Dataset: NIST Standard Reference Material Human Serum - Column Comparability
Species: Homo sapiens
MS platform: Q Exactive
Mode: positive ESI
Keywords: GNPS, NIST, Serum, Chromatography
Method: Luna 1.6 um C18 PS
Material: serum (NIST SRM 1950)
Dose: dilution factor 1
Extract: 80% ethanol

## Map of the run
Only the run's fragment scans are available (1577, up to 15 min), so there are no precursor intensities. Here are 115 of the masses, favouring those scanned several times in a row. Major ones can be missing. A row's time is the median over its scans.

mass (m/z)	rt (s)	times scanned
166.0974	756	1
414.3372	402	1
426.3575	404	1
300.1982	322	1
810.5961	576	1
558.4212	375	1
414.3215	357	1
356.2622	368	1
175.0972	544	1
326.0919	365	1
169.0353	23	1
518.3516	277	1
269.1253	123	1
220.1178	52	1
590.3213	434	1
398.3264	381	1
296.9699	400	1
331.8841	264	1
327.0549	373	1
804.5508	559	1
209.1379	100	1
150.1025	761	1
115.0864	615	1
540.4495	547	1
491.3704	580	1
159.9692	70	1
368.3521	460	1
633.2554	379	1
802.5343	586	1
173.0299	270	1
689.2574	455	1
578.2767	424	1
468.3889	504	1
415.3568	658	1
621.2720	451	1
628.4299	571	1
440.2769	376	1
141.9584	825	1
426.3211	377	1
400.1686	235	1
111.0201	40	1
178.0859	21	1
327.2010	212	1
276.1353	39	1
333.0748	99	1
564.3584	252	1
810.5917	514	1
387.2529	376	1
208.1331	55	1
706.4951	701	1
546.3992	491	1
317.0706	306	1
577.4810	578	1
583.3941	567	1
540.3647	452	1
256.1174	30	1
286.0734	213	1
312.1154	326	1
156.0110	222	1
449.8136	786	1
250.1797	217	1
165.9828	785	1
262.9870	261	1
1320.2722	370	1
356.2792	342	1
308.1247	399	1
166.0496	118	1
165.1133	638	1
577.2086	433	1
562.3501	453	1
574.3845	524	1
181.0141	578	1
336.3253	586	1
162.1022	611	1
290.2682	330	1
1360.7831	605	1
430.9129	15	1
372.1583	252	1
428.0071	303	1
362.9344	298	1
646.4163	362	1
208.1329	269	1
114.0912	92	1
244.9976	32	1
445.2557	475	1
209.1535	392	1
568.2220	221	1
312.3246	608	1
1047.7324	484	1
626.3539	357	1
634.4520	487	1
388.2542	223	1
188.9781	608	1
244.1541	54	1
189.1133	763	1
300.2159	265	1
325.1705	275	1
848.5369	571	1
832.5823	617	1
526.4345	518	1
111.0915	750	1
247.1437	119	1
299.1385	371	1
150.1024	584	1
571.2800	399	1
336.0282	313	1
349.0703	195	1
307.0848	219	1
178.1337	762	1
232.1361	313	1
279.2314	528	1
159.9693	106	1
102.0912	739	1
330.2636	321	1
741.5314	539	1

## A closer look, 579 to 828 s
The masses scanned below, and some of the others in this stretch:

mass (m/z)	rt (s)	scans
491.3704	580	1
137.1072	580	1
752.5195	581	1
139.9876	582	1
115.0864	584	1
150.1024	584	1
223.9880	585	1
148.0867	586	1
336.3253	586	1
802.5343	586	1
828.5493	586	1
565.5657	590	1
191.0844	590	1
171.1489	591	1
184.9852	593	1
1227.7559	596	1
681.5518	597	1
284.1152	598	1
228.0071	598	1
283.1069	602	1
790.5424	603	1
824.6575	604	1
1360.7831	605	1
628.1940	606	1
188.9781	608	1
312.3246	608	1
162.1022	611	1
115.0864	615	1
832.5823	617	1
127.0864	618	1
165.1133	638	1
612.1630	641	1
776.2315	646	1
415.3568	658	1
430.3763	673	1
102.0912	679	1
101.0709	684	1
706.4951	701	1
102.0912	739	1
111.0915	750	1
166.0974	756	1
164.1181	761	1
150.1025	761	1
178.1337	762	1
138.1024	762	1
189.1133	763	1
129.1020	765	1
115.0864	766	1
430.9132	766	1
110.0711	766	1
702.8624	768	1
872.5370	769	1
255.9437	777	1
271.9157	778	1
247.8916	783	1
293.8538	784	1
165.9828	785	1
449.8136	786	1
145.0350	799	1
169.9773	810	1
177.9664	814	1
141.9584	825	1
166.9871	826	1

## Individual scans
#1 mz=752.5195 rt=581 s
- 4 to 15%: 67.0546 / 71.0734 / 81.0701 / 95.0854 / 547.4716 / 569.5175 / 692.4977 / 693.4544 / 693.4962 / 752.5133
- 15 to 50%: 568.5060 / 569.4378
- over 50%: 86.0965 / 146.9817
Likely formula C40H76NO8P ([M+Na]+, ion C40H76NNaO8P+). (p = 0.85). Class: Glycerophospholipids.
Peak assignments:
- 752.5133: precursor
- 692.4977: C38H72NNaO6P+ loss of C2H4O2
- 146.9817: C2H5NaO4P+
- 95.0854: C7H11+
- 86.0965: C5H12N+
- 81.0701: C6H9+
- 67.0546: C5H7+

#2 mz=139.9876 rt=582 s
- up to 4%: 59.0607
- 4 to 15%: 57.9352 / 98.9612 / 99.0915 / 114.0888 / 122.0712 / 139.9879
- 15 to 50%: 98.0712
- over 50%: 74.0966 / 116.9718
Formula: undetermined. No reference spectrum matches.

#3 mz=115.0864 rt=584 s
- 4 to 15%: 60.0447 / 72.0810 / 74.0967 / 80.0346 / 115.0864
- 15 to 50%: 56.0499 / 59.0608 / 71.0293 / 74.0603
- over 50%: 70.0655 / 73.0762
Likely formula C5H10N2O ([M+H]+, ion C5H11N2O+). (p = 0.89).
Peak assignments:
- 115.0864: precursor
- 74.0603: C3H8NO+ loss of C2H3N
- 73.0762: C3H9N2+ loss of C2H2O
- 72.0810: C4H10N+ loss of HNCO
- 70.0655: C4H8N+ loss of CH3NO
- 60.0447: C2H6NO+ loss of C3H5N
- 59.0608: C2H7N2+ loss of C3H4O
- 56.0499: C3H6N+ loss of C2H5NO
Candidates for C5H10N2O [M+H]+, with the chance of each:
- N-(1-aminopropylidene)acetamide, CCC(N)=NC(C)=O: 12%
- N-ethanimidoyl-N-methylacetamide, CC(=N)N(C)C(C)=O: 5%
- something else: 83%

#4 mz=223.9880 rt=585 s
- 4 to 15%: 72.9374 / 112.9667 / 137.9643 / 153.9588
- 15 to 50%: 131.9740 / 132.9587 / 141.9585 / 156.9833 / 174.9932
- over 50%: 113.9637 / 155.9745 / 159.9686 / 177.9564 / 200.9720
Likely inorganic or metal-containing ion. (p = 0.80)

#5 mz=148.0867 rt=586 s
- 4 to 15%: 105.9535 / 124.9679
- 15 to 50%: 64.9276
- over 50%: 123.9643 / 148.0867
The ion is C8H10N3+. May be an in-source fragment. Some main peaks are unassigned, so the spectrum may be mixed.

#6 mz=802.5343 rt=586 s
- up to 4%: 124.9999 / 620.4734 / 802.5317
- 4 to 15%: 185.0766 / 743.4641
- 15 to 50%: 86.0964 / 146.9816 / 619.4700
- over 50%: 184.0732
Ion formula probably C44H78NNaO8P+. (p = 0.87). Class: Glycerophospholipids.
Peak assignments:
- 802.5317: precursor
- 743.4641: C41H69NaO8P+ loss of C3H9N
- 146.9816: C2H5NaO4P+
- 86.0964: C5H12N+

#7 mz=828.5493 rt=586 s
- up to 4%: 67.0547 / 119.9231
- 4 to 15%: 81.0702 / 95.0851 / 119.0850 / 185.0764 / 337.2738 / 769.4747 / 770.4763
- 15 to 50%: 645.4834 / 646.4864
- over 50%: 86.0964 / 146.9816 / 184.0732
Ion formula probably C46H80NNaO8P+. (p = 0.85). Class: Glycerophospholipids.
Peak assignments:
- 770.4763: C42H70NNaO8P+ loss of C4H10
- 769.4747: C43H71NaO8P+ loss of C3H9N
- 337.2738: C21H37O3+
- 146.9816: C2H5NaO4P+
- 119.0850: C9H11+
- 95.0851: C7H11+
- 86.0964: C5H12N+
- 81.0702: C6H9+

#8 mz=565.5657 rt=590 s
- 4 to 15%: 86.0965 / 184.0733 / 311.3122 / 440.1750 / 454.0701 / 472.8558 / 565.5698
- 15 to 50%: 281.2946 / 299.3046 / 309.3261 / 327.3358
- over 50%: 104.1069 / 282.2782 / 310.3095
[M+H]+ of C36H72N2O2; a weak lead is N-[2-(hexadecanoylamino)ethyl]octadecanamide, CCCCCCCCCCCCCCCCCC(=O)NCCNC(=O)CCCCCCCCCCCCCCC or something close to it. (p = 0.54).
Peak assignments:
- 565.5698: precursor
- 327.3358: C20H43N2O+
- 310.3095: C20H40NO+
- 309.3261: C20H41N2+
- 299.3046: C18H39N2O+
- 282.2782: C18H36NO+
- 281.2946: C18H37N2+
- 104.1069: C5H14NO+
- 86.0965: C5H12N+

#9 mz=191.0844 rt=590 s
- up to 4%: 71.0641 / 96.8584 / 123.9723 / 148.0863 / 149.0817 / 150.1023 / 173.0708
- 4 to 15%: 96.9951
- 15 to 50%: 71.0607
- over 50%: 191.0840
Small ions: 71.0607 C3H7N2+. Formula: undetermined. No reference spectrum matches.

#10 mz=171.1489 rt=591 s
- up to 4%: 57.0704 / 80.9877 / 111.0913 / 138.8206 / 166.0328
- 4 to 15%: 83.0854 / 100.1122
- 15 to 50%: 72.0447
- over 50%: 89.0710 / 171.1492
Likely formula C9H18N2O ([M+H]+, ion C9H19N2O+). (p = 0.89).
Peak assignments:
- 171.1492: precursor
- 111.0913: C6H11N2+ loss of C3H8O
- 100.1122: C6H14N+ loss of C3H5NO
- 89.0710: C3H9N2O+ loss of C6H10
- 83.0854: C6H11+ loss of C3H8N2O
- 72.0447: C3H6NO+ loss of C6H13N
Candidates for C9H18N2O [M+H]+, with the chance of each:
- 3-Cyclohexyl-1,1-dimethylurea, CN(C)C(=O)NC1CCCCC1: 28%
- something else: 72%

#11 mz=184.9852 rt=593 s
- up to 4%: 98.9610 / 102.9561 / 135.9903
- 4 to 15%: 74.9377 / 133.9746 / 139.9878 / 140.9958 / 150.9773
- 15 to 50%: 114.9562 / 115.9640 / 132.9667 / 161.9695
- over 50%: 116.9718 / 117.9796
Likely inorganic or metal-containing ion. (p = 0.80)

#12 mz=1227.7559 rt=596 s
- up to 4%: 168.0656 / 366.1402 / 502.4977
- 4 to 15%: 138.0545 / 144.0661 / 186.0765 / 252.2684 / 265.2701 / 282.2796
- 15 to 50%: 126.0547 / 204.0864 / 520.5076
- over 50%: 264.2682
Likely formula C60H110N2O23 ([M+H]+, ion C60H111N2O23+). (p = 0.98). Class: Sphingolipids.
Peak assignments:
- 282.2796: C18H36NO+
- 264.2682: C18H34N+
- 252.2684: C17H34N+
- 204.0864: C8H14NO5+
- 186.0765: C8H12NO4+
- 144.0661: C6H10NO3+
- 138.0545: C7H8NO2+
- 126.0547: C6H8NO2+
Candidates for C60H110N2O23 [M+H]+, with the chance of each:
- Gb4Cer d18:1/16:0, CCCCCCCCCCCCCC=CC(O)C(COC1OC(CO)C(OC2OC(CO)C(OC3OC(CO)C(O)C(OC4OC(CO)C(O)C(O)C4NC(C)=O)C3O)C(O)C2O)C(O)C1O)NC(=O)CCCCCCCCCCCCCCC: 22%
- iGb4Cer d18:1/16:0, CCCCCCCCCCCCCC=CC(O)C(COC1OC(CO)C(OC2OC(CO)C(O)C(OC3OC(CO)C(O)C(OC4OC(CO)C(O)C(O)C4NC(C)=O)C3O)C2O)C(O)C1O)NC(=O)CCCCCCCCCCCCCCC: 4%
- CCCCCCCCCCCCCC=CC(O)C(COC1OC(CO)C(OC2OC(CO)C(OC3OC(CO)C(O)C(O)C3NC(C)=O)C(OC3OC(CO)C(O)C(O)C3O)C2O)C(O)C1O)NC(=O)CCCCCCCCCCCCCCC: 4%
- CCCCCCCCCCCCCC=CC(O)C(COC1OC(CO)C(OC2OC(COC3OC(CO)C(O)C(O)C3NC(C)=O)C(O)C(OC3OC(CO)C(O)C(O)C3O)C2O)C(O)C1O)NC(=O)CCCCCCCCCCCCCCC: 4%
- something else: 66%

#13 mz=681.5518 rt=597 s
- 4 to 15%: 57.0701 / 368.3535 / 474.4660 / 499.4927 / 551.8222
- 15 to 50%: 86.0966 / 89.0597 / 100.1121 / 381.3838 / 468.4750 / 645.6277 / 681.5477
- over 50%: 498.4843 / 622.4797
Losses from the precursor: C3H9N to 622.4797. Small ions: 100.1121 C6H14N+, 89.0597 C4H9O2+, 86.0966 C5H12N+, 57.0701 C4H9+. Formula: undetermined. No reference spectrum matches.

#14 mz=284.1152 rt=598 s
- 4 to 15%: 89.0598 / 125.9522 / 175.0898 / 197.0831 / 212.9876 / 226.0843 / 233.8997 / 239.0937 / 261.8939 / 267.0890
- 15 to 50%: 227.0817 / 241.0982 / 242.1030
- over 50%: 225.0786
Candidate ion formulas, none certain: C13H19ClN3O2+ 0.77. The first would be C13H18ClN3O2 as [M+H]+. Under C13H19ClN3O2+: fragment formulas: 267.0890 C13H16ClN2O2+, 239.0937 C12H16ClN2O+, 225.0786 C11H14ClN2O+, 197.0831 C10H14ClN2+. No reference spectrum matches.

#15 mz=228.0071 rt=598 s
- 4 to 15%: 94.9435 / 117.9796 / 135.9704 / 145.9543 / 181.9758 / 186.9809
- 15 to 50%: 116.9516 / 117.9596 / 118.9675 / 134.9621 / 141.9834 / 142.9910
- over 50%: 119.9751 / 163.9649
Likely inorganic or metal-containing ion. (p = 0.80)

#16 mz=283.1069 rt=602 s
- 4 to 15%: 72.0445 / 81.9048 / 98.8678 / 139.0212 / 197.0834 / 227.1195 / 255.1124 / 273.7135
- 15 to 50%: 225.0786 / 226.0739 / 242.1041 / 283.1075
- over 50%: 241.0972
Ion formula probably C16H15N2O3+. The call may need more than this one scan. (p = 0.82).
Peak assignments:
- 283.1075: precursor
- 255.1124: C15H15N2O2+ loss of CO
- 242.1041: C14H14N2O2+•
- 241.0972: C14H13N2O2+ loss of C2H2O
- 226.0739: C13H10N2O2+•
- 225.0786: C14H11NO2+•
- 72.0445: C3H6NO+

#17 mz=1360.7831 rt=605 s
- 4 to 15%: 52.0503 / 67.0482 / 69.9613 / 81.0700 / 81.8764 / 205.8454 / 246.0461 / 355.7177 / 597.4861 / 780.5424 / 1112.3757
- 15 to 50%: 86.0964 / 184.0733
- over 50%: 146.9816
Small ions: 86.0964 C5H12N+, 81.0700 C6H9+. Formula: undetermined. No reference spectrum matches.

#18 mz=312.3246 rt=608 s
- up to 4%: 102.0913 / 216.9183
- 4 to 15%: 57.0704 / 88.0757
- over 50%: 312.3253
[M+H]+ of C20H41NO; a weak lead is 4-hexadecylmorpholine, CCCCCCCCCCCCCCCCN1CCOCC1 or something close to it. (p = 0.52).
Peak assignments:
- 312.3253: precursor
- 102.0913: C5H12NO+
- 88.0757: C4H10NO+
- 57.0704: C4H9+

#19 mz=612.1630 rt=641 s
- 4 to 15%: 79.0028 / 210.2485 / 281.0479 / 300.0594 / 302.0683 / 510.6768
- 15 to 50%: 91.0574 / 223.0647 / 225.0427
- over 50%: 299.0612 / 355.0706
Likely siloxane background ion. (p = 0.95)

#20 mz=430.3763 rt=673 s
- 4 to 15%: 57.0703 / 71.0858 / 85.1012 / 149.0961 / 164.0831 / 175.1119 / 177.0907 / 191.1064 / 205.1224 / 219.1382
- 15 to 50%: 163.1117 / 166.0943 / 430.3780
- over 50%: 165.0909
Small ions: 163.1117 C11H15O+, 149.0961 C10H13O+, 85.1012 C6H13+, 71.0858 C5H11+, 57.0703 C4H9+. Formula: undetermined. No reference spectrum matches.

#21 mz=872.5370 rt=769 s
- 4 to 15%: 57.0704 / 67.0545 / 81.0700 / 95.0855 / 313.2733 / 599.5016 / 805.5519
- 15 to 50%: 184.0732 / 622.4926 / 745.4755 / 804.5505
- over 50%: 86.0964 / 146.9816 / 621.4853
Small ions: 95.0855 C7H11+, 86.0964 C5H12N+, 81.0700 C6H9+, 67.0545 C5H7+, 57.0704 C4H9+. Formula: undetermined. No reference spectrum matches.

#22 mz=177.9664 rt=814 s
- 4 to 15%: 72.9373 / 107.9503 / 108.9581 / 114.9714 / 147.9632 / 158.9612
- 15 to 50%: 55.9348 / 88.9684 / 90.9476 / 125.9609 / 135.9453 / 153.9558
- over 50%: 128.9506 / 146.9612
Likely inorganic or metal-containing ion. (p = 0.80)

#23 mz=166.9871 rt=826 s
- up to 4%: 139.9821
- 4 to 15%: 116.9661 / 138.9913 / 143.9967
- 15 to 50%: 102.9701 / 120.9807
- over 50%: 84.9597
Likely inorganic or metal-containing ion. (p = 0.80)

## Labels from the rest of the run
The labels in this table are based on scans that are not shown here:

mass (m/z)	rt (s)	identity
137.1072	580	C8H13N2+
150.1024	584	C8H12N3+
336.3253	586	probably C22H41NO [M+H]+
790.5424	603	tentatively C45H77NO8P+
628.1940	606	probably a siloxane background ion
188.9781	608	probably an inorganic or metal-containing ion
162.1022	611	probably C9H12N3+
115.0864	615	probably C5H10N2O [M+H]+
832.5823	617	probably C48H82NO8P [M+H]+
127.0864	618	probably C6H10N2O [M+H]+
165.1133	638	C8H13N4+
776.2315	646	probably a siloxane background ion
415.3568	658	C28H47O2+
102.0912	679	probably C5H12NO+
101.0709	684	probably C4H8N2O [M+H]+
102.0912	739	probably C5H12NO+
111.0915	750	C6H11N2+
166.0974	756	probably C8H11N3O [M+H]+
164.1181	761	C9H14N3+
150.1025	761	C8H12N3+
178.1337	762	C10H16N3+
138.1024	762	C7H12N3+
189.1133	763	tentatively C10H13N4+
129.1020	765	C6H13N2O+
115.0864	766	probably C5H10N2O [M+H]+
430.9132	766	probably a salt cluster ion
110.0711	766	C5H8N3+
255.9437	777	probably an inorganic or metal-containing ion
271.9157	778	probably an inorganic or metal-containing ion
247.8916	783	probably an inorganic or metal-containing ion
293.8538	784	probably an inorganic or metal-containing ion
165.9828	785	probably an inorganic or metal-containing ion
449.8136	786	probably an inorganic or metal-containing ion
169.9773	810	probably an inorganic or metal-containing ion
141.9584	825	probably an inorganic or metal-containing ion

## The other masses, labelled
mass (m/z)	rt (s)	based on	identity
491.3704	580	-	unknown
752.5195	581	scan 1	probably C40H76NO8P [M+Na]+
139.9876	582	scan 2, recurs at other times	unknown (perhaps background, or a peak's tail)
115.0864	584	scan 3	probably C5H10N2O [M+H]+
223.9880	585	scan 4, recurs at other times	probably an inorganic or metal-containing ion (perhaps background, or a peak's tail)
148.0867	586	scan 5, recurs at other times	probably C8H10N3+ (the spectrum may be mixed) (perhaps background, or a peak's tail)
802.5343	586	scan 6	tentatively C44H78NNaO8P+
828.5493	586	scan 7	tentatively C46H80NNaO8P+
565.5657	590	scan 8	tentatively N-[2-(hexadecanoylamino)ethyl]octadecanamide or an isomer, C36H72N2O2 [M+H]+, usually a lab contaminant
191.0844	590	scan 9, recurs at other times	unknown (perhaps background, or a peak's tail)
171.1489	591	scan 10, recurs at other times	probably C9H18N2O [M+H]+ (perhaps background, or a peak's tail)
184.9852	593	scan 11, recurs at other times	probably an inorganic or metal-containing ion (perhaps background, or a peak's tail)
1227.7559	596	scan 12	probably C60H110N2O23 [M+H]+
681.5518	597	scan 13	unknown
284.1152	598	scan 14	unknown
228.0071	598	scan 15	probably an inorganic or metal-containing ion
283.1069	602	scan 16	tentatively C16H15N2O3+
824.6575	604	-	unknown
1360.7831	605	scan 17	unknown
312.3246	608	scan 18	tentatively 4-hexadecylmorpholine or an isomer, C20H41NO [M+H]+, usually a lab contaminant
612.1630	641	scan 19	probably a siloxane background ion
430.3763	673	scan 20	unknown
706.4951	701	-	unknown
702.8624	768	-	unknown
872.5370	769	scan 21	unknown
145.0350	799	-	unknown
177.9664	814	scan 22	probably an inorganic or metal-containing ion
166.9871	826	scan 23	probably an inorganic or metal-containing ion